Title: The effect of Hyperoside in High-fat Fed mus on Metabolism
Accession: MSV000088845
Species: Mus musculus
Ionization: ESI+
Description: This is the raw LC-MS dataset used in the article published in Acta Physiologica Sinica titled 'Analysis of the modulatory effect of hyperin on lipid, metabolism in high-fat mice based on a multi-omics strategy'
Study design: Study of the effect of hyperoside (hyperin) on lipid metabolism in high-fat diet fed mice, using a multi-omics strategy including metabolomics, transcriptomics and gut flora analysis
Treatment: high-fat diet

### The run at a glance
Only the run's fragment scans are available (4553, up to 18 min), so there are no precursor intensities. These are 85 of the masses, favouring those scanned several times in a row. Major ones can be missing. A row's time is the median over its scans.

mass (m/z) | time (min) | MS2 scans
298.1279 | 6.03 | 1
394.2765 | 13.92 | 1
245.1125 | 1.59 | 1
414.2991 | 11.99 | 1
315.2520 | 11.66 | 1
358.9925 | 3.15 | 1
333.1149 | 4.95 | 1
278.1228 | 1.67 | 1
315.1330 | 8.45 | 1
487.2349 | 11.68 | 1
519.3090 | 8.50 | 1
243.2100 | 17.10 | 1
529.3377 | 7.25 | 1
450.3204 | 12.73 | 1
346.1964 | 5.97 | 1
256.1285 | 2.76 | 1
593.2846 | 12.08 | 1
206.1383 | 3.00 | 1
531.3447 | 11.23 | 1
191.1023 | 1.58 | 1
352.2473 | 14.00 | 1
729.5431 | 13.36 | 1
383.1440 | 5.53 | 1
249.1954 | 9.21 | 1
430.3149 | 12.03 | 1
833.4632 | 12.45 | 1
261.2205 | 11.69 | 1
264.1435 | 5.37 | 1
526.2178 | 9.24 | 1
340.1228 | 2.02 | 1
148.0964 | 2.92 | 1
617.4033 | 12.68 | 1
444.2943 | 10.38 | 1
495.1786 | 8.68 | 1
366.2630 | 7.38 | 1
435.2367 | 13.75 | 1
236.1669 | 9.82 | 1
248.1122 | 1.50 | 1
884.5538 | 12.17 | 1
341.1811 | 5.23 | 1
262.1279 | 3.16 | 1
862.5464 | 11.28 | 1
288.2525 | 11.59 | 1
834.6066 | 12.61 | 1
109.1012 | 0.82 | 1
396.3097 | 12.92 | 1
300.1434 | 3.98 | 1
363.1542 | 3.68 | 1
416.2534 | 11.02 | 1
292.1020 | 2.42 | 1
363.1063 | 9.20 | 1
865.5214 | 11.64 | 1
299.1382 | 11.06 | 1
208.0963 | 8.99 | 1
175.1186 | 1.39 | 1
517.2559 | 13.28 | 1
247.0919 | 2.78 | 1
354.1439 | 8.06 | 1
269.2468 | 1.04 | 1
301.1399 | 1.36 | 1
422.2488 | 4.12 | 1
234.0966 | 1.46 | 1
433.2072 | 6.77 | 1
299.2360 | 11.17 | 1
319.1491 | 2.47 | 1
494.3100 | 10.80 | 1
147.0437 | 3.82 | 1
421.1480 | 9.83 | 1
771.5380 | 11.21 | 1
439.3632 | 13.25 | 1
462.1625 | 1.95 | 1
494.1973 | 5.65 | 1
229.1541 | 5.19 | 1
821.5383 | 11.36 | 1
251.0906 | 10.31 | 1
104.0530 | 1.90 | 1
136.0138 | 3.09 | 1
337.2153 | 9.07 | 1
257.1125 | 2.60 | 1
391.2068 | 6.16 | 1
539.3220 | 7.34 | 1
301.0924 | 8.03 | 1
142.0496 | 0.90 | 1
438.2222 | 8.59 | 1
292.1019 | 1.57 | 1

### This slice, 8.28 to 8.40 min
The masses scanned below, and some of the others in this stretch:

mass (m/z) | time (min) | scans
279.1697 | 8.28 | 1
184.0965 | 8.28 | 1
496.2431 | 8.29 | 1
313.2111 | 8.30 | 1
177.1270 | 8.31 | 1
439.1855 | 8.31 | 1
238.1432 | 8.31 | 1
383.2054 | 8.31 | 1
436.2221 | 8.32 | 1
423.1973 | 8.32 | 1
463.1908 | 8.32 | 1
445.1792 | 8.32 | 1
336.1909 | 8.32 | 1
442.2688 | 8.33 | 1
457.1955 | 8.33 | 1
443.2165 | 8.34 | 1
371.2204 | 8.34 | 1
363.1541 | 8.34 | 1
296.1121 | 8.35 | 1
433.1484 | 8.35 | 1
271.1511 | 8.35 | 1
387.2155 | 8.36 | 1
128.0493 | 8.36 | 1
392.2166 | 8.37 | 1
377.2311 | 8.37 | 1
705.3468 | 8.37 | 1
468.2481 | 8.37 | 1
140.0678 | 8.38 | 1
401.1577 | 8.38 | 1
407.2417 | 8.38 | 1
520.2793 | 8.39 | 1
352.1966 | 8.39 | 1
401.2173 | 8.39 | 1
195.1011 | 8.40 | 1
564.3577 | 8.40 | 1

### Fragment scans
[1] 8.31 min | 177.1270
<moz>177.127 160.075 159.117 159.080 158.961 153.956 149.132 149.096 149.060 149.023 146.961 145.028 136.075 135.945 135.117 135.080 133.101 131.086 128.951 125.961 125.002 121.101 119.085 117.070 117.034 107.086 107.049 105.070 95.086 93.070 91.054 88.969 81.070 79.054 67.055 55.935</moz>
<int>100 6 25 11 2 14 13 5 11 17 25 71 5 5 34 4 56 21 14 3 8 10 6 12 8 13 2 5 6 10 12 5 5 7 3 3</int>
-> Ion formula probably C12H17O+. This spectrum alone may not be enough to confirm it. Confidence 0.80.
Annotated peaks:
- 177.127: C12H17O+ precursor
- 159.117: C12H15+ (H2O lost)
- 149.132: C11H17+ (CO lost)
- 149.096: C10H13O+ (C2H4 lost)
- 135.117: C10H15+ (C2H2O lost)
- 135.080: C9H11O+ (C3H6 lost)
- 133.101: C10H13+ (C2H4O lost)
- 131.086: C10H11+ (C2H6O lost)
- 121.101: C9H13+ (C3H4O lost)
- 119.085: C9H11+ (C3H6O lost)
- 117.070: C9H9+ (C3H8O lost)
- 107.086: C8H11+ (C4H6O lost)
- 105.070: C8H9+ (C4H8O lost)
- 95.086: C7H11+ (C5H6O lost)
- 93.070: C7H9+ (C5H8O lost)
- 91.054: C7H7+ (C5H10O lost)
- 81.070: C6H9+ (C6H8O lost)
- 79.054: C6H7+ (C6H10O lost)

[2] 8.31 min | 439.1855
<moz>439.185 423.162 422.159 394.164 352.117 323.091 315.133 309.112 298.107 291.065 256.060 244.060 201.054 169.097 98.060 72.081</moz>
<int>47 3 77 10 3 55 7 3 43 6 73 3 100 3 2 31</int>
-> Ion formula probably C24H27N2O6+. Confidence 0.88.
Annotated peaks:
- 439.185: C24H27N2O6+ precursor
- 422.159: C24H24NO6+ (NH3 lost)
- 394.164: C23H24NO5+ (CH3NO lost)
- 323.091: C19H15O5+ (C5H12N2O lost)
- 315.133: C17H19N2O4+ (C7H8O2 lost)
- 298.107: C17H16NO4+ (C7H11NO2 lost)
- 291.065: C18H11O4+ (C6H16N2O2 lost)
- 256.060: C14H10NO4+ (C10H17NO2 lost)
- 201.054: C12H9O3+
- 72.081: C4H10N+

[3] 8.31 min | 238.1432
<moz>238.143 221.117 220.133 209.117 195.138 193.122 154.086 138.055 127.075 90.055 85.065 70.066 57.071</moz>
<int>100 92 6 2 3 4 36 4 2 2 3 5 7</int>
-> Ion formula C13H20NO3+; adduct and structure open. Confidence 1.00.
Annotated peaks:
- 238.143: C13H20NO3+ precursor
- 221.117: C13H17O3+ (NH3 lost)
- 220.133: C13H18NO2+ (H2O lost)
- 193.122: C12H17O2+ (CH3NO lost)
- 154.086: C8H12NO2+ (C5H8O lost)
- 138.055: C7H8NO2+ (C6H12O lost)
- 70.066: C4H8N+ (C9H12O3 lost)
- 57.071: C4H9+ (C9H11NO3 lost)

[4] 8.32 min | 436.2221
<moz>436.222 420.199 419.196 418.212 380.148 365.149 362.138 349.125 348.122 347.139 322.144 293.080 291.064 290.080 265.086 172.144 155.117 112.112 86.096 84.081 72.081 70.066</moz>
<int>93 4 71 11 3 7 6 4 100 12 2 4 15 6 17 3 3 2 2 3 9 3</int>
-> Likely formula C25H29N3O4 ([M+H]+, ion C25H30N3O4+). Confidence 0.88.
Possible structures for C25H29N3O4 [M+H]+ (probability):
- Cadabicine, O=C1C=Cc2ccc(O)c(c2)Oc2ccc(cc2)C=CC(=O)NCCCNCCCCN1: 0.21
- O=C1C=Cc2ccc(cc2)Oc2cc(ccc2O)C=CC(=O)NCCCNCCCCN1 (in silico): 0.08
- none of these: 0.71
Annotated peaks:
- 436.222: C25H30N3O4+ precursor
- 419.196: C25H27N2O4+ (NH3 lost)
- 418.212: C25H28N3O3+ (H2O lost)
- 365.149: C21H21N2O4+ (C4H9N lost)
- 362.138: C22H20NO4+ (C3H10N2 lost)
- 348.122: C21H18NO4+ (C4H12N2 lost)
- 347.139: C21H19N2O3+ (C4H11NO lost)
- 291.064: C18H11O4+ (C7H19N3 lost)
- 290.080: C18H12NO3+ (C7H18N2O lost)
- 265.086: C17H13O3+ (C8H17N3O lost)
- 72.081: C4H10N+

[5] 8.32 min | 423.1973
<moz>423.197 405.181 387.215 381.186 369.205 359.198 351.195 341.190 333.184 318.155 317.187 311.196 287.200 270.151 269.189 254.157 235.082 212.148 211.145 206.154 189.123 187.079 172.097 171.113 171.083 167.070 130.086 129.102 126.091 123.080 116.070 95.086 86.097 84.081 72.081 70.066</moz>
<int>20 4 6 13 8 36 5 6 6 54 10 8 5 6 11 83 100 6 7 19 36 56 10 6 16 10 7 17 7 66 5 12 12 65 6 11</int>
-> Likely formula C18H34N2O5S2 ([M+H]+, ion C18H35N2O5S2+). Confidence 0.79. Likely class: Carboxylic acids and derivatives.
Annotated peaks:
- 423.197: C18H35N2O5S2+ precursor
- 351.195: C15H31N2O5S+ (C3H4S lost)
- 333.184: C15H29N2O4S+ (C3H6OS lost)
- 318.155: C15H28NO2S2+ (C3H7NO3 lost)
- 311.196: C16H27N2O4+
- 270.151: C14H24NO2S+ (C4H11NO3S lost)
- 254.157: C14H24NOS+ (C4H11NO4S lost)
- 235.082: C10H19O2S2+ (C8H16N2O3 lost)
- 212.148: C12H22NS+
- 206.154: C13H20NO+
- 189.123: C8H17N2O3+
- 187.079: C9H15O2S+
- 172.097: C8H14NO3+
- 171.113: C8H15N2O2+
- 171.083: C9H15OS+
- 167.070: C9H11O3+
- 130.086: C6H12NO2+
- 129.102: C6H13N2O+
- 126.091: C7H12NO+
- 123.080: C8H11O+
- 116.070: C5H10NO2+
- 95.086: C7H11+
- 86.097: C5H12N+
- 84.081: C5H10N+
- 72.081: C4H10N+
- 70.066: C4H8N+

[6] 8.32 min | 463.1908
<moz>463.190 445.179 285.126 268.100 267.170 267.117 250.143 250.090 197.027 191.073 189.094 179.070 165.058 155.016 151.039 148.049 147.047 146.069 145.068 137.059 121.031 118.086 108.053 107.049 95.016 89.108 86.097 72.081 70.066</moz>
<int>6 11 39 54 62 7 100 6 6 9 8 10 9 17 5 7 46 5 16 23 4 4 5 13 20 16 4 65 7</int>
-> Small ions: 107.049 C7H7O+, 89.108 C4H13N2+. No confident formula. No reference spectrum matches.

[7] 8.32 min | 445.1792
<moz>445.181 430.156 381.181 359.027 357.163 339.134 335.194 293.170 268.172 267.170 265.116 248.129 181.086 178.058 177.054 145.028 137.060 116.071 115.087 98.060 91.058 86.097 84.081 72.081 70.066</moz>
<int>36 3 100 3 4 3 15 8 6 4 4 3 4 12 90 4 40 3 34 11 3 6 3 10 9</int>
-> Comes out with scan 5, and together they fit one molecule, C18H34N2O5S2, as [M+H]+ there and [M+Na]+ here. So this ion is probably C18H34N2NaO5S2+.
Annotated peaks:
- 445.181: C18H34N2NaO5S2+ precursor
- 381.181: C17H30N2NaO4S+ (CH4OS lost)
- 357.163: C15H30N2NaO2S2+ (C3H4O3 lost)
- 335.194: C16H28N2NaO4+ (C2H6OS2 lost)
- 268.172: C15H26NOS+ (C3H8NNaO4S lost)
- 267.170: C14H23N2O3+
- 177.054: C10H9O3+
- 145.028: C9H5O2+
- 137.060: C8H9O2+
- 115.087: C5H11N2O+
- 98.060: C5H8NO+
- 86.097: C5H12N+
- 72.081: C4H10N+
- 70.066: C4H8N+

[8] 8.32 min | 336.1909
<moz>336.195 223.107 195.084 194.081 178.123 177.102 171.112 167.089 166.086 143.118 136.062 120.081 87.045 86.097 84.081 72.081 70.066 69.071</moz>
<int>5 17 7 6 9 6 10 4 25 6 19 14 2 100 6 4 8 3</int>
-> Tentatively Ile-Gly-Phe, CCC(C)C(N)C(=O)NCC(=O)NC(Cc1ccccc1)C(=O)O or a related isomer (C17H25N3O4, [M+H]+). Confidence 0.58. Likely class: Polypeptides.
Annotated peaks:
- 336.195: C17H26N3O4+ precursor
- 223.107: C11H15N2O3+ (C6H11NO lost)
- 194.081: C10H12NO3+ (C7H14N2O lost)
- 178.123: C11H16NO+ (C6H10N2O3 lost)
- 177.102: C10H13N2O+ (C7H13NO3 lost)
- 171.112: C8H15N2O2+ (C9H11NO2 lost)
- 166.086: C9H12NO2+ (C8H14N2O2 lost)
- 143.118: C7H15N2O+ (C10H11NO3 lost)
- 120.081: C8H10N+
- 86.097: C5H12N+
- 84.081: C5H10N+
- 70.066: C4H8N+

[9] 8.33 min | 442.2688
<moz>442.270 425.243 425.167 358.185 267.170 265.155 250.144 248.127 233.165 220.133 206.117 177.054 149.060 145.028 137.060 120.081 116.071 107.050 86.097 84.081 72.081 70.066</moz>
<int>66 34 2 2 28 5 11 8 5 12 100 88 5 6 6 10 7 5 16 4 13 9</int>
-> Ion formula probably C25H36N3O4+. Confidence 0.78.
Annotated peaks:
- 442.270: C25H36N3O4+ precursor
- 425.243: C25H33N2O4+ (NH3 lost)
- 267.170: C14H23N2O3+ (C11H13NO lost)
- 265.155: C14H21N2O3+ (C11H15NO lost)
- 250.144: C14H20NO3+ (C11H16N2O lost)
- 233.165: C14H21N2O+
- 220.133: C13H18NO2+
- 206.117: C12H16NO2+
- 177.054: C10H9O3+
- 149.060: C9H9O2+
- 145.028: C9H5O2+
- 137.060: C8H9O2+
- 120.081: C8H10N+
- 116.071: C5H10NO2+
- 107.050: C7H7O+
- 86.097: C5H12N+
- 72.081: C4H10N+
- 70.066: C4H8N+

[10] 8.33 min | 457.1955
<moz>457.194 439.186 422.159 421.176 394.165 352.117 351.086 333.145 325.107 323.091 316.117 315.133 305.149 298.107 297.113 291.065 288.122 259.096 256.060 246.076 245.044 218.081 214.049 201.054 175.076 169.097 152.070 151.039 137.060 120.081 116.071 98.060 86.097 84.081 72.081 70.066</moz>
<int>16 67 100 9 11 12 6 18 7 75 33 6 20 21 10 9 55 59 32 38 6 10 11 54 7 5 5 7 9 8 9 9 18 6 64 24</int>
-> Likely formula C24H28N2O7 ([M+H]+, ion C24H29N2O7+). Confidence 0.79.
Annotated peaks:
- 457.194: C24H29N2O7+ precursor
- 439.186: C24H27N2O6+ (H2O lost)
- 422.159: C24H24NO6+ (H2O + NH3 lost)
- 421.176: C24H25N2O5+ (2 H2O lost)
- 394.165: C23H24NO5+ (CH5NO2 lost)
- 352.117: C20H18NO5+ (C4H11NO2 lost)
- 333.145: C17H21N2O5+ (C7H8O2 lost)
- 325.107: C19H17O5+ (C5H12N2O2 lost)
- 323.091: C19H15O5+ (C5H14N2O2 lost)
- 316.117: C17H18NO5+ (C7H11NO2 lost)
- 315.133: C17H19N2O4+ (C7H10O3 lost)
- 305.149: C16H21N2O4+ (C8H8O3 lost)
- 298.107: C17H16NO4+ (C7H13NO3 lost)
- 288.122: C16H18NO4+ (C8H11NO3 lost)
- 259.096: C15H15O4+ (C9H14N2O3 lost)
- 256.060: C14H10NO4+
- 246.076: C13H12NO4+
- 245.044: C13H9O5+
- 218.081: C12H12NO3+
- 214.049: C12H8NO3+
- 201.054: C12H9O3+
- 175.076: C11H11O2+
- 169.097: C8H13N2O2+
- 152.070: C8H10NO2+
- 151.039: C8H7O3+
- 137.060: C8H9O2+
- 120.081: C8H10N+
- 116.071: C5H10NO2+
- 98.060: C5H8NO+
- 86.097: C5H12N+
- 84.081: C5H10N+
- 72.081: C4H10N+
- 70.066: C4H8N+

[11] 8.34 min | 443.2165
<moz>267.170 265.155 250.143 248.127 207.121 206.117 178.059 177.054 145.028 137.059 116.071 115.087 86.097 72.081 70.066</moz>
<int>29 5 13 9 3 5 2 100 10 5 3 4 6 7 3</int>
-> Ion formula C24H31N2O6+; adduct and structure open. Confidence 0.95. Likely class: Cinnamic acids and derivatives.
Annotated peaks:
- 267.170: C14H23N2O3+ (C10H8O3 lost)
- 265.155: C14H21N2O3+ (C10H10O3 lost)
- 250.143: C14H20NO3+ (C10H11NO3 lost)
- 248.127: C14H18NO3+ (C10H13NO3 lost)
- 206.117: C12H16NO2+
- 177.054: C10H9O3+
- 145.028: C9H5O2+
- 137.059: C8H9O2+
- 86.097: C5H12N+
- 72.081: C4H10N+

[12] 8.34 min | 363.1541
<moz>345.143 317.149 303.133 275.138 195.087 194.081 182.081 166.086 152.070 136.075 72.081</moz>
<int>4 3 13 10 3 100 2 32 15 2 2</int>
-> Ion formula probably C18H23N2O6+. Confidence 0.50.
Annotated peaks:
- 303.133: C16H19N2O4+ (C2H4O2 lost)
- 275.138: C15H19N2O3+ (C3H4O3 lost)
- 194.081: C10H12NO3+ (C8H11NO3 lost)
- 166.086: C9H12NO2+ (C9H11NO4 lost)
- 152.070: C8H10NO2+

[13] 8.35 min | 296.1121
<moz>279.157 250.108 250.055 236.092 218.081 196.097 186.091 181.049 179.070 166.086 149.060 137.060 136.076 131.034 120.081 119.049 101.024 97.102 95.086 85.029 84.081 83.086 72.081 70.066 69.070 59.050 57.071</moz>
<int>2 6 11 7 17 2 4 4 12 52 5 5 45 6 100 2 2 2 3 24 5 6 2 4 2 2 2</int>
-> Likely formula C14H17NO6 ([M+H]+, ion C14H18NO6+). Confidence 0.91. Likely class: Carboxylic acids and derivatives.
Possible structures for C14H17NO6 [M+H]+ (probability):
- O=C(CCC(O)C(=O)O)NC(Cc1ccccc1)C(=O)O (in silico): 0.20
- 2-[[(1R)-1-carboxy-2-phenylethyl]amino]pentanedioic acid, O=C(O)CCC(NC(Cc1ccccc1)C(=O)O)C(=O)O: 0.03
- none of these: 0.77
Annotated peaks:
- 250.108: C13H16NO4+ (CH2O2 lost)
- 236.092: C12H14NO4+ (C2H4O2 lost)
- 218.081: C12H12NO3+ (C2H6O3 lost)
- 186.091: C12H12NO+ (C2H6O5 lost)
- 181.049: C9H9O4+ (C5H9NO2 lost)
- 179.070: C10H11O3+ (C4H7NO3 lost)
- 166.086: C9H12NO2+ (C5H6O4 lost)
- 149.060: C9H9O2+ (C5H9NO4 lost)
- 137.060: C8H9O2+ (C6H9NO4 lost)
- 136.076: C8H10NO+ (C6H8O5 lost)
- 131.034: C5H7O4+ (C9H11NO2 lost)
- 120.081: C8H10N+ (C6H8O6 lost)
- 85.029: C4H5O2+
- 84.081: C5H10N+
- 83.086: C6H11+

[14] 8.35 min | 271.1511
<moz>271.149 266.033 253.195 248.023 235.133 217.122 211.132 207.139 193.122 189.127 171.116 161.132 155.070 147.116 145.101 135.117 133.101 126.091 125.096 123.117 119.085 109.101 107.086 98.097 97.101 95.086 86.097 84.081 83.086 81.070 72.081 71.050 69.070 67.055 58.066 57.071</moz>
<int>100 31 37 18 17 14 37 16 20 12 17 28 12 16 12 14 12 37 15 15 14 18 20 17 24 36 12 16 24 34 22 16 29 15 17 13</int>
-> Small ions: 171.116 C13H15+, 147.116 C11H15+, 145.101 C11H13+, 135.117 C10H15+, 133.101 C10H13+, 126.091 C7H12NO+, 119.085 C9H11+, 109.101 C8H13+, 107.086 C8H11+, 97.101 C7H13+, 95.086 C7H11+, 83.086 C6H11+. No confident formula. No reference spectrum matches.

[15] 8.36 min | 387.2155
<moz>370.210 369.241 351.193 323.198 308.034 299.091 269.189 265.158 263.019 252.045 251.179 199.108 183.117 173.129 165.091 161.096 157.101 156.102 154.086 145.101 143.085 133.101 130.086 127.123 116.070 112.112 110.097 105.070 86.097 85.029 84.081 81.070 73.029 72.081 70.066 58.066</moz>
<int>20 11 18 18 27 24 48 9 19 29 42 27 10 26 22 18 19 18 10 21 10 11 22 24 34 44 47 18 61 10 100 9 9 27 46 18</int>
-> Small ions: 165.091 C10H13O2+, 161.096 C11H13O+, 157.101 C12H13+, 156.102 C8H14NO2+, 154.086 C8H12NO2+, 145.101 C11H13+, 133.101 C10H13+, 130.086 C6H12NO2+, 127.123 C7H15N2+, 116.070 C5H10NO2+, 112.112 C7H14N+, 110.097 C7H12N+, 105.070 C8H9+, 86.097 C5H12N+, 85.029 C4H5O2+, 84.081 C5H10N+, 81.070 C6H9+, 72.081 C4H10N+. Possible markers: 86.097 (leucine or isoleucine immonium), 84.081 (lysine or pipecolate immonium). No confident formula. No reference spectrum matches.

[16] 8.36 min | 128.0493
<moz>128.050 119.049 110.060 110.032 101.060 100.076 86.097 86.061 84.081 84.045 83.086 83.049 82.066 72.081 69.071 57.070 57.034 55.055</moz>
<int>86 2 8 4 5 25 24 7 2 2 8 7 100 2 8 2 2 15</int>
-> No confident formula. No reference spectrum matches.

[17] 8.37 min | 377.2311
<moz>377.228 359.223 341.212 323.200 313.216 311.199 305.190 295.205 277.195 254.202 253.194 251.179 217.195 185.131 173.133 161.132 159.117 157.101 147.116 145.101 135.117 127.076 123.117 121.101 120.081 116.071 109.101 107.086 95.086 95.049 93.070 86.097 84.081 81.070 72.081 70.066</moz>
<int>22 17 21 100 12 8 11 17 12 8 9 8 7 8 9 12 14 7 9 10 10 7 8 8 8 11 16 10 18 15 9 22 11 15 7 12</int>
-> Level 4: C22H33O5+.
Annotated peaks:
- 377.228: C22H33O5+ precursor
- 341.212: C22H29O3+ (2 H2O lost)
- 323.200: C22H27O2+ (3 H2O lost)
- 313.216: C21H29O2+ (CH2O2 + H2O lost)
- 311.199: C21H27O2+
- 305.190: C22H25O+
- 295.205: C21H27O+
- 277.195: C21H25+
- 253.194: C19H25+ (C3H8O5 lost)
- 251.179: C19H23+
- 217.195: C16H25+ (C6H8O5 lost)
- 173.133: C13H17+
- 161.132: C12H17+
- 159.117: C12H15+
- 157.101: C12H13+
- 147.116: C11H15+
- 145.101: C11H13+
- 135.117: C10H15+
- 127.076: C7H11O2+
- 123.117: C9H15+
- 121.101: C9H13+
- 109.101: C8H13+
- 107.086: C8H11+
- 95.086: C7H11+
- 95.049: C6H7O+
- 93.070: C7H9+
- 81.070: C6H9+

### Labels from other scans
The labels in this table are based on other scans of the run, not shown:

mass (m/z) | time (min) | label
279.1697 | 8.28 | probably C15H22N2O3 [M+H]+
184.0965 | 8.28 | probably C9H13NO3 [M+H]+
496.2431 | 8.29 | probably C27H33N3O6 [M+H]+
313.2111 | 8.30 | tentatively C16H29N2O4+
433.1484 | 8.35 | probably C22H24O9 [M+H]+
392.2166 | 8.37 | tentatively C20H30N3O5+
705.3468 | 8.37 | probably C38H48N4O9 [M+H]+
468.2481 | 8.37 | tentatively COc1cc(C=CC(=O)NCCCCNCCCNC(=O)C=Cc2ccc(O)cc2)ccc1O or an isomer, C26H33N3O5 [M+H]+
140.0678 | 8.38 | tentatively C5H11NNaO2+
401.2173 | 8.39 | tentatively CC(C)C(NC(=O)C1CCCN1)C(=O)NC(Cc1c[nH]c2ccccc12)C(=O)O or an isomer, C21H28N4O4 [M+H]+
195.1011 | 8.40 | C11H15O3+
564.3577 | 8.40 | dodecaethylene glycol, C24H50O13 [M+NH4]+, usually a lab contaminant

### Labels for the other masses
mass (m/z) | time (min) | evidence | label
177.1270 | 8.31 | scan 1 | tentatively C12H17O+
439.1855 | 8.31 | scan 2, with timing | probably [M+H-H2O]+ of the molecule that gives 457.1955 (C24H28N2O7)
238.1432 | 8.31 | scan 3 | C13H20NO3+
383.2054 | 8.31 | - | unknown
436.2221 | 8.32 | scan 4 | probably C25H29N3O4 [M+H]+
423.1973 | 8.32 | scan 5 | probably C18H34N2O5S2 [M+H]+
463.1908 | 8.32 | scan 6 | unknown
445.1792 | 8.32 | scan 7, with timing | probably [M+Na]+ of the molecule that gives 423.1973 (C18H34N2O5S2)
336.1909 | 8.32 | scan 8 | tentatively Ile-Gly-Phe or an isomer, C17H25N3O4 [M+H]+
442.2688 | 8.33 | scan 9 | tentatively C25H36N3O4+
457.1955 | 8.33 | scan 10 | probably C24H28N2O7 [M+H]+
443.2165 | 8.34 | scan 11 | C24H31N2O6+
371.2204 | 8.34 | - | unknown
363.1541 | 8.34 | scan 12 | tentatively C18H23N2O6+
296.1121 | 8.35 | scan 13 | probably C14H17NO6 [M+H]+
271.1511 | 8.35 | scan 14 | unknown
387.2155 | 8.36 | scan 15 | unknown
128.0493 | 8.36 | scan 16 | unknown
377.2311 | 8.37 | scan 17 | C22H33O5+
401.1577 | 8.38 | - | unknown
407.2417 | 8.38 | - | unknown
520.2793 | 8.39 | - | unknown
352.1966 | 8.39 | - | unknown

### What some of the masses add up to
- At 8.32 min, 2 masses probably come from one molecule, C18H34N2O5S2: 423.1973 [M+H]+ and 445.1792 [M+Na]+.
- At 8.33 min, 2 masses probably come from one molecule, C24H28N2O7: 457.1955 [M+H]+ and 439.1855 [M+H-H2O]+.